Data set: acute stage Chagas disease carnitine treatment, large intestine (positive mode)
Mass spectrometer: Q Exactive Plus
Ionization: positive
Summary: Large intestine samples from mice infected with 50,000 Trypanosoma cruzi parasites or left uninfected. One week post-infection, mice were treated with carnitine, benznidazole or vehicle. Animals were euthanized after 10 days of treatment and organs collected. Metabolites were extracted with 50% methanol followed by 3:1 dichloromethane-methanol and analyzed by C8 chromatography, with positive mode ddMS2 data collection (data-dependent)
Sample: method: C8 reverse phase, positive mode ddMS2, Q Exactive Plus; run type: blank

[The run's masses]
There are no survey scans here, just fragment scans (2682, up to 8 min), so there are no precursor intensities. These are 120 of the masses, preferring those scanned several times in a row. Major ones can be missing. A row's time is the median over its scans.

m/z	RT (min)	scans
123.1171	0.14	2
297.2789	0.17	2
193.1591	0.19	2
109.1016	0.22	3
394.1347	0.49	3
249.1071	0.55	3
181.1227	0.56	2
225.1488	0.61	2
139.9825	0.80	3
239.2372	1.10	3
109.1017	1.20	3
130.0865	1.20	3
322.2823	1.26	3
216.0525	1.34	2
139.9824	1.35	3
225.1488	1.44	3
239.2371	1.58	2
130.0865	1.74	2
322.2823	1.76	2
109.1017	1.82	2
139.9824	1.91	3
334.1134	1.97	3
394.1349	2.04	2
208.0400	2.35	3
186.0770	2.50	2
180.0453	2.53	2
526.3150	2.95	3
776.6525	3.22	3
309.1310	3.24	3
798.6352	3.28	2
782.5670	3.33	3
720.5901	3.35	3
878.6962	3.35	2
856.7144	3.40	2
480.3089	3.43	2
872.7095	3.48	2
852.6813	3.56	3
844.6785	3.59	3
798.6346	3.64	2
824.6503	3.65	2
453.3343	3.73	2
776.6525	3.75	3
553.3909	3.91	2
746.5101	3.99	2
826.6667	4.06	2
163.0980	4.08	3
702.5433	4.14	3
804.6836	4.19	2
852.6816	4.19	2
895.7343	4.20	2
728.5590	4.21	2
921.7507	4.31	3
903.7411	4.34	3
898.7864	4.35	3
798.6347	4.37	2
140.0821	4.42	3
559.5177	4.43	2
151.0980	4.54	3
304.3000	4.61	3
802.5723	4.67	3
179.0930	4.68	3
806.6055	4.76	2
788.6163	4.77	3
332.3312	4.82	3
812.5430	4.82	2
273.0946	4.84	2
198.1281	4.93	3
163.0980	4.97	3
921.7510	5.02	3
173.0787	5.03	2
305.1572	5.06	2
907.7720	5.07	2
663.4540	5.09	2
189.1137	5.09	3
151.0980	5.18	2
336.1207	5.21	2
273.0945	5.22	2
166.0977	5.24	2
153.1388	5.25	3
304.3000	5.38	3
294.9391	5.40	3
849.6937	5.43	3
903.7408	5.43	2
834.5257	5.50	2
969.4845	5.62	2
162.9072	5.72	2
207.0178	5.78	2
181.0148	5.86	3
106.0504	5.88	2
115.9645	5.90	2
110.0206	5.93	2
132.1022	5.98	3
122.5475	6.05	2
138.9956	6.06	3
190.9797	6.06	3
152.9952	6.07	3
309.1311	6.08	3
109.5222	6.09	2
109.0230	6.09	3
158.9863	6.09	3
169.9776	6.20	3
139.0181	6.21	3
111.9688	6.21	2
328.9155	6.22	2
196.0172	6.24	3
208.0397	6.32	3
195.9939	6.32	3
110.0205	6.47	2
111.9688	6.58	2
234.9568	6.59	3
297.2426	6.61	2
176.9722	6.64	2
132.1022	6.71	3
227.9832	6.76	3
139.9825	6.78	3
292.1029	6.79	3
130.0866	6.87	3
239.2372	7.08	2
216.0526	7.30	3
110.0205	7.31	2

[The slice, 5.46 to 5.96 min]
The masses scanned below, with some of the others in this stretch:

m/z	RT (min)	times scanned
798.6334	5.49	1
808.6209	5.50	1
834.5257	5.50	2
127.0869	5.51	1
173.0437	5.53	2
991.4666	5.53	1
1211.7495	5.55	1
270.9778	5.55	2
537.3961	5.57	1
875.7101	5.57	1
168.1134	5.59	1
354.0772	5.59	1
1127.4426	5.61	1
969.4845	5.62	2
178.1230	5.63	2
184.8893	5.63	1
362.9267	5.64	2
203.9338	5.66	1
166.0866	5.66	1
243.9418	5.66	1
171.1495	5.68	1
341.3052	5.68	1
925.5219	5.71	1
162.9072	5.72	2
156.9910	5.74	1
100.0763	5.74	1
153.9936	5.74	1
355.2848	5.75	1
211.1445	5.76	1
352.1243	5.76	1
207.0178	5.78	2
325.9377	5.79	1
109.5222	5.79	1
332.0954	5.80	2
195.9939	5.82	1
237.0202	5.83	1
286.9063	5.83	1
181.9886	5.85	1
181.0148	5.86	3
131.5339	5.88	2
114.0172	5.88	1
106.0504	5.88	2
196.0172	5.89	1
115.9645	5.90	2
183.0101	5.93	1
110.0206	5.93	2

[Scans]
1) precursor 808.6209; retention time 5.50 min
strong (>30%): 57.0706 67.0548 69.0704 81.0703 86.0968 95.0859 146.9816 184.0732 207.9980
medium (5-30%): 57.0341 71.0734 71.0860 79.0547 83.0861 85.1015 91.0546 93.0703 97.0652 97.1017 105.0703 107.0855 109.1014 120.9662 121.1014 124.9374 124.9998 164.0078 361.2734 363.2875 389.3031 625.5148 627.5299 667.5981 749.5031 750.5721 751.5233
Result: Best ion formula, uncertain: C47H87NO7P+. The call may need more than this one scan.
Assigned peaks:
  57.0341 C3H5O+
  57.0706 C4H9+
  67.0548 C5H7+
  69.0704 C5H9+
  71.0860 C5H11+
  79.0547 C6H7+
  81.0703 C6H9+
  83.0861 C6H11+
  85.1015 C6H13+
  86.0968 C5H12N+
  91.0546 C7H7+
  93.0703 C7H9+
  95.0859 C7H11+
  97.0652 C6H9O+
  97.1017 C7H13+
  105.0703 C8H9+
  107.0855 C8H11+
  109.1014 C8H13+
  121.1014 C9H13+
  124.9998 C2H6O4P+
  184.0732 C5H15NO4P+
  361.2734 C23H37O3+

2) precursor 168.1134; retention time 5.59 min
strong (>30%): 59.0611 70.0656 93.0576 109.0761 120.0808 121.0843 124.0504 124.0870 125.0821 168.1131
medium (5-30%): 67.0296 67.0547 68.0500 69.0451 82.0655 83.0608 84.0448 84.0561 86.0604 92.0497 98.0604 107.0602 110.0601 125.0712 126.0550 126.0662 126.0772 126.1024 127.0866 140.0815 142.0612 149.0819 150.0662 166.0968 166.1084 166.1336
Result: Composition C8H14N3O+; not identified further. Another ion of the same compound would help confirm this.
Assigned peaks:
  59.0611 C2H7N2+
  67.0296 C3H3N2+
  67.0547 C5H7+
  68.0500 C4H6N+
  69.0451 C3H5N2+ loss of C5H9NO
  70.0656 C4H8N+ loss of C4H6N2O
  82.0655 C5H8N+ loss of C3H6N2O
  83.0608 C4H7N2+ loss of C4H7NO
  84.0448 C4H6NO+ loss of C4H8N2
  84.0561 C3H6N3+ loss of C5H8O
  86.0604 C4H8NO+ loss of C4H6N2
  92.0497 C6H6N+ loss of C2H8N2O
  93.0576 C6H7N+•
  98.0604 C5H8NO+ loss of C3H6N2
  107.0602 C6H7N2+ loss of C2H7NO
  109.0761 C6H9N2+ loss of C2H5NO
  110.0601 C6H8NO+ loss of C2H6N2
  124.0504 C5H6N3O+ loss of C3H8
  124.0870 C6H10N3+ loss of C2H4O
  125.0712 C6H9N2O+ loss of C2H5N
  126.0662 C5H8N3O+ loss of C3H6
  126.1024 C6H12N3+ loss of C2H2O
  127.0866 C6H11N2O+ loss of C2H3N
  140.0815 C6H10N3O+ loss of C2H4
  168.1131 C8H14N3O+ precursor

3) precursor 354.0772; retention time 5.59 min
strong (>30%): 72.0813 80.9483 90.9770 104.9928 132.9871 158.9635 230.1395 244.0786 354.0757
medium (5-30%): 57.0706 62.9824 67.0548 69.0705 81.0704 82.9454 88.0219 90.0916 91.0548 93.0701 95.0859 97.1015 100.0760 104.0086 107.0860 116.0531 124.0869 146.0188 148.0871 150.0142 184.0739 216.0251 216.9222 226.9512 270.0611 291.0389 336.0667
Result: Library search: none. No confident formula. Mass differences fit H2O to 336.0667. Small ions: 148.0871 C8H10N3+, 124.0869 C6H10N3+, 107.0860 C8H11+, 100.0760 C5H10NO+, 97.1015 C7H13+, 95.0859 C7H11+, 93.0701 C7H9+, 91.0548 C7H7+, 90.0916 C4H12NO+, 81.0704 C6H9+, 72.0813 C4H10N+, 69.0705 C5H9+, 67.0548 C5H7+.

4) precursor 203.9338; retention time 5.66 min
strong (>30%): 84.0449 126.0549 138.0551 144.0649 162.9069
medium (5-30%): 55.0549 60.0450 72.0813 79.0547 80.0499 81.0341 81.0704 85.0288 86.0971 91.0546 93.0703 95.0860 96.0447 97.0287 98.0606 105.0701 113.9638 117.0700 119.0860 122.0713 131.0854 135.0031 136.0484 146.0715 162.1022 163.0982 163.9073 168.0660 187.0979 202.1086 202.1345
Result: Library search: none. No confident formula.

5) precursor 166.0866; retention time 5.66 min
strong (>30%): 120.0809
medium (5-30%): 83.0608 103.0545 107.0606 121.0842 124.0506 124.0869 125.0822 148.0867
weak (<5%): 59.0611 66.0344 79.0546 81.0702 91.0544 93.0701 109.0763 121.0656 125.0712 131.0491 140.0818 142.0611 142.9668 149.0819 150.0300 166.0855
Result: [M+H]+ of C9H11NO2, probably Phenylalanine, NC(Cc1ccccc1)C(=O)O.
Assigned peaks:
  103.0545 C8H7+ loss of CH5NO2
  120.0809 C8H10N+ phenylalanine immonium
  166.0855 C9H12NO2+ precursor
Structure candidates for C9H11NO2 [M+H]+, most likely first:
  Phenylalanine, NC(Cc1ccccc1)C(=O)O, p=0.87
  something else, p=0.13

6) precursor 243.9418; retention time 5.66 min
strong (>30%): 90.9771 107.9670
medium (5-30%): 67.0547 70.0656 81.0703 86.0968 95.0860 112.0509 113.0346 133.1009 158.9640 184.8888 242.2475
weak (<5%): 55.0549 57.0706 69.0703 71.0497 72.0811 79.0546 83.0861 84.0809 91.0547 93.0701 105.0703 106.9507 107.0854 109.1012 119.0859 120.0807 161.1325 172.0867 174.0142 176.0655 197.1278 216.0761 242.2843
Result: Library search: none. No confident formula.

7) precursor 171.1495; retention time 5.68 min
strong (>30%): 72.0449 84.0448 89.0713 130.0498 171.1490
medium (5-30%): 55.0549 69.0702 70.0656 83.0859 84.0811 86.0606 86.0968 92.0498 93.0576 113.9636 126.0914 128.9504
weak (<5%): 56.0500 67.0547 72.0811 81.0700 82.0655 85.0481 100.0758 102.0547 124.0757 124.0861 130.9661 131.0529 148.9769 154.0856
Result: Best ion formula, uncertain: C9H19N2O+.
Assigned peaks:
  55.0549 C4H7+
  56.0500 C3H6N+
  67.0547 C5H7+
  69.0702 C5H9+
  70.0656 C4H8N+
  72.0449 C3H6NO+ loss of C6H13N
  83.0859 C6H11+ loss of C3H8N2O
  84.0448 C4H6NO+ loss of C5H13N
  84.0811 C5H10N+ loss of C4H9NO
  86.0606 C4H8NO+ loss of C5H11N
  86.0968 C5H12N+ loss of C4H7NO
  89.0713 C3H9N2O+ loss of C6H10
  92.0498 C6H6N+
  93.0576 C6H7N+•
  126.0914 C7H12NO+ loss of C2H7N
  171.1490 C9H19N2O+ precursor

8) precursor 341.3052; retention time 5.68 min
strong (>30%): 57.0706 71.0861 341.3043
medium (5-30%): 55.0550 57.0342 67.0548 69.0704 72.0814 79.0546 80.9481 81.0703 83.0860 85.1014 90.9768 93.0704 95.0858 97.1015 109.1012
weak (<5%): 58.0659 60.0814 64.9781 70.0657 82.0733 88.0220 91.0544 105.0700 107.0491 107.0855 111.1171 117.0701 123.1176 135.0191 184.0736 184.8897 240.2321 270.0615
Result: Probably MG 18:0, C21H42O4, as [M+H-H2O]+.
Assigned peaks:
  55.0550 C4H7+
  57.0342 C3H5O+
  57.0706 C4H9+
  67.0548 C5H7+
  69.0704 C5H9+
  71.0861 C5H11+
  79.0546 C6H7+
  81.0703 C6H9+
  83.0860 C6H11+
  85.1014 C6H13+
  91.0544 C7H7+
  93.0704 C7H9+
  95.0858 C7H11+
  97.1015 C7H13+
  105.0700 C8H9+
  107.0491 C7H7O+
  107.0855 C8H11+
  109.1012 C8H13+
  111.1171 C8H15+
  117.0701 C9H9+
  123.1176 C9H15+
  341.3043 C21H41O3+ precursor

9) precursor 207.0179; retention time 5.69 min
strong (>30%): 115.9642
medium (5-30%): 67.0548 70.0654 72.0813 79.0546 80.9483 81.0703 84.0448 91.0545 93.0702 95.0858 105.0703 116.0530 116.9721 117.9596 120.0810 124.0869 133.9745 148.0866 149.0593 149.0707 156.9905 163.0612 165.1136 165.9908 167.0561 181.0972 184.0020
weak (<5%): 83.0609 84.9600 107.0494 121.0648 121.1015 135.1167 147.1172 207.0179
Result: Likely inorganic or metal-containing ion. A better scan would help confirm this.

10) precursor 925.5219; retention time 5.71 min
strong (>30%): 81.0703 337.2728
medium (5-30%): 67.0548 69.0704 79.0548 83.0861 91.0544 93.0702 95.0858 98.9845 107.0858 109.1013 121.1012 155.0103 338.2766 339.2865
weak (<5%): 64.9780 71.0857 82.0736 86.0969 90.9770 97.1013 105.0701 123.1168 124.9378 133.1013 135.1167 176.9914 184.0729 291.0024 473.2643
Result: Best ion formula, uncertain: C45H83O15P2+.

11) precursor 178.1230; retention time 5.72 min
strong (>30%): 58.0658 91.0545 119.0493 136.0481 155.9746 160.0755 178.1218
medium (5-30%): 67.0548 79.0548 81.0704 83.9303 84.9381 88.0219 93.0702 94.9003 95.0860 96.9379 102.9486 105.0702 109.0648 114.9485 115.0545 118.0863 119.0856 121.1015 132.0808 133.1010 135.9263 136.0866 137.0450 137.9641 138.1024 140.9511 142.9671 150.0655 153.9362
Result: Best ion formula, uncertain: C11H16NO+.

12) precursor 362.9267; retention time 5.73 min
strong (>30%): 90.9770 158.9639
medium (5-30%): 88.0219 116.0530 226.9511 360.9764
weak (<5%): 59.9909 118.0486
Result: Likely salt cluster ion.

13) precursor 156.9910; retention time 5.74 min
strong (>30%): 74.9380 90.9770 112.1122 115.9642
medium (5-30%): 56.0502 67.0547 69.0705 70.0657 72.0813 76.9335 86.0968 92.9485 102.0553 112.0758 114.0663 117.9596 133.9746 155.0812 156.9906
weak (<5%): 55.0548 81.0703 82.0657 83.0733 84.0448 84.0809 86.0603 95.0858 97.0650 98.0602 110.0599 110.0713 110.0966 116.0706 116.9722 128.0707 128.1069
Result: Likely inorganic or metal-containing ion. A better scan would help confirm this.

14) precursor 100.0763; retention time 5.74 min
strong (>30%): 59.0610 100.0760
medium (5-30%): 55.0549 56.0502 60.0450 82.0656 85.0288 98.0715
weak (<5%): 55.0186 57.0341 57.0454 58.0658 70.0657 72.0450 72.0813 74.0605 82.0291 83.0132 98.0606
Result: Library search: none. No confident formula. Small ions: 82.0656 C5H8N+.

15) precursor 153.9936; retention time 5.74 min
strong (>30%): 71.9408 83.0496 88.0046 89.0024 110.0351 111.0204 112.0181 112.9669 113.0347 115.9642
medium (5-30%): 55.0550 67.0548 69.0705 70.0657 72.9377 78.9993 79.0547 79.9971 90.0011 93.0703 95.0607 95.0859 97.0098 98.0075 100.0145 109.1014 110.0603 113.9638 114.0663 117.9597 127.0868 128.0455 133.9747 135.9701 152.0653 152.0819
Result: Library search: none. No confident formula.

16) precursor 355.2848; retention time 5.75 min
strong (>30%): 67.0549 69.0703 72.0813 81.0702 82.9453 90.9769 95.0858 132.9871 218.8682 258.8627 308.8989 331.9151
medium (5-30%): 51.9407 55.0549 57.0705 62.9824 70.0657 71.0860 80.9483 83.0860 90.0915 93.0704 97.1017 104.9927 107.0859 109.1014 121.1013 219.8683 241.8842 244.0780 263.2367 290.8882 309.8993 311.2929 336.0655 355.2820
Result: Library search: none. No confident formula. Small ions: 121.1013 C9H13+, 109.1014 C8H13+, 107.0859 C8H11+, 97.1017 C7H13+, 95.0858 C7H11+, 93.0704 C7H9+, 90.0915 C4H12NO+, 83.0860 C6H11+, 81.0702 C6H9+, 72.0813 C4H10N+, 71.0860 C5H11+, 70.0657 C4H8N+, 69.0703 C5H9+, 67.0549 C5H7+, 57.0705 C4H9+. Possible markers: 70.0657 (proline immonium).

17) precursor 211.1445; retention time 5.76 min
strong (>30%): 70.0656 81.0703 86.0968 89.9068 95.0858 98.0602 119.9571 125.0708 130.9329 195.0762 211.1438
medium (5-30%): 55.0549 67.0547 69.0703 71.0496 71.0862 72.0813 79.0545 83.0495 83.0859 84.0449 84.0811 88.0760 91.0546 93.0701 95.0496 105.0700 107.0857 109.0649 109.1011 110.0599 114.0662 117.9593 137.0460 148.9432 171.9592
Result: Best ion formula, uncertain: C11H19N2O2+.
Assigned peaks:
  55.0549 C4H7+
  67.0547 C5H7+
  69.0703 C5H9+
  70.0656 C4H8N+
  71.0496 C4H7O+
  71.0862 C5H11+
  72.0813 C4H10N+
  79.0545 C6H7+
  81.0703 C6H9+
  83.0495 C5H7O+
  83.0859 C6H11+
  84.0449 C4H6NO+
  84.0811 C5H10N+
  86.0968 C5H12N+
  88.0760 C4H10NO+
  91.0546 C7H7+
  93.0701 C7H9+
  95.0496 C6H7O+
  95.0858 C7H11+
  98.0602 C5H8NO+
  105.0700 C8H9+
  107.0857 C8H11+
  109.0649 C7H9O+
  109.1011 C8H13+
  110.0599 C6H8NO+
  125.0708 C6H9N2O+ loss of C5H10O
  211.1438 C11H19N2O2+ precursor

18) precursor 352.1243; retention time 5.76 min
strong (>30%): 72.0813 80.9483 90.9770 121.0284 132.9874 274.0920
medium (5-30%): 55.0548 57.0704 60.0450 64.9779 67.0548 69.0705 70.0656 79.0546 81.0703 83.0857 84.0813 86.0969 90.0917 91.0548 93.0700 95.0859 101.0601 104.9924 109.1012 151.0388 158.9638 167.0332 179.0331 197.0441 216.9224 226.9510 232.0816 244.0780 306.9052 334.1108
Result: Best ion formula, uncertain: C13H22NO10+. Another ion of the same compound would help confirm this.

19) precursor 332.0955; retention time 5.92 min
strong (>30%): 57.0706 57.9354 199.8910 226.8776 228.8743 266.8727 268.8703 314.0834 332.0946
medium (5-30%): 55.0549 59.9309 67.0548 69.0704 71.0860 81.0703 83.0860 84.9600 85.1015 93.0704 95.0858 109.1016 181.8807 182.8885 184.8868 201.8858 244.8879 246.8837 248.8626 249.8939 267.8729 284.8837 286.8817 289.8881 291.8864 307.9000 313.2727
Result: Best ion formula, uncertain: C11H19NNaO9+. A better scan would help confirm this. Much of the strong signal is not assigned to this ion.

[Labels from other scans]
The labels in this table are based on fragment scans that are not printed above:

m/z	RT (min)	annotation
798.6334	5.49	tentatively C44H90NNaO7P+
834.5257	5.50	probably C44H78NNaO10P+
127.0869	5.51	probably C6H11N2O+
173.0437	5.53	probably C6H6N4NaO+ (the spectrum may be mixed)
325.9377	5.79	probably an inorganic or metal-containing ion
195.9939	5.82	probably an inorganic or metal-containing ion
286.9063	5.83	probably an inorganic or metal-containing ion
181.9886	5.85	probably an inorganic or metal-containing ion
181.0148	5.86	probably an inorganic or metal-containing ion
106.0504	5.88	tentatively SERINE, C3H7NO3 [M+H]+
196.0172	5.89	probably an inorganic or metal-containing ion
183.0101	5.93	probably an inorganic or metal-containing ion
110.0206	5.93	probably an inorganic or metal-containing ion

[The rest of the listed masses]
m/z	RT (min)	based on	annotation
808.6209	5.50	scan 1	tentatively C47H87NO7P+
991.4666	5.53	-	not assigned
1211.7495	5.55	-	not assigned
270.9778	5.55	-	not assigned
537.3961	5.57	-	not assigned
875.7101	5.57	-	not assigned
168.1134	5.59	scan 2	probably C8H14N3O+
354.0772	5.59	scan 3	not assigned
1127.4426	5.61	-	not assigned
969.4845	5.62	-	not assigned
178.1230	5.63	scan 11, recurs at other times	tentatively C11H16NO+ (perhaps background, or a peak's tail)
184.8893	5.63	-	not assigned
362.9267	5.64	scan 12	probably a salt cluster ion
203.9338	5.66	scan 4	not assigned
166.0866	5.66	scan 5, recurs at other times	likely Phenylalanine, C9H11NO2 [M+H]+ (perhaps background, or a peak's tail)
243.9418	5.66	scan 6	not assigned
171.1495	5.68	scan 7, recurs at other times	tentatively C9H19N2O+ (perhaps background, or a peak's tail)
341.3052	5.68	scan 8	likely MG 18:0, C21H42O4 [M+H-H2O]+
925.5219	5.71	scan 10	tentatively C45H83O15P2+
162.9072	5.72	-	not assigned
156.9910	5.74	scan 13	probably an inorganic or metal-containing ion
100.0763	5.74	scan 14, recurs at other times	not assigned (perhaps background, or a peak's tail)
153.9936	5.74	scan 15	not assigned
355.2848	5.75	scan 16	not assigned
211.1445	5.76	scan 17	tentatively C11H19N2O2+
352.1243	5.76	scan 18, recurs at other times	tentatively C13H22NO10+ (perhaps background, or a peak's tail)
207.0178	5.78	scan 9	probably an inorganic or metal-containing ion
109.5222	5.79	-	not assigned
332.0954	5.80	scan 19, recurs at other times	tentatively C11H19NNaO9+ (the spectrum may be mixed) (perhaps background, or a peak's tail)
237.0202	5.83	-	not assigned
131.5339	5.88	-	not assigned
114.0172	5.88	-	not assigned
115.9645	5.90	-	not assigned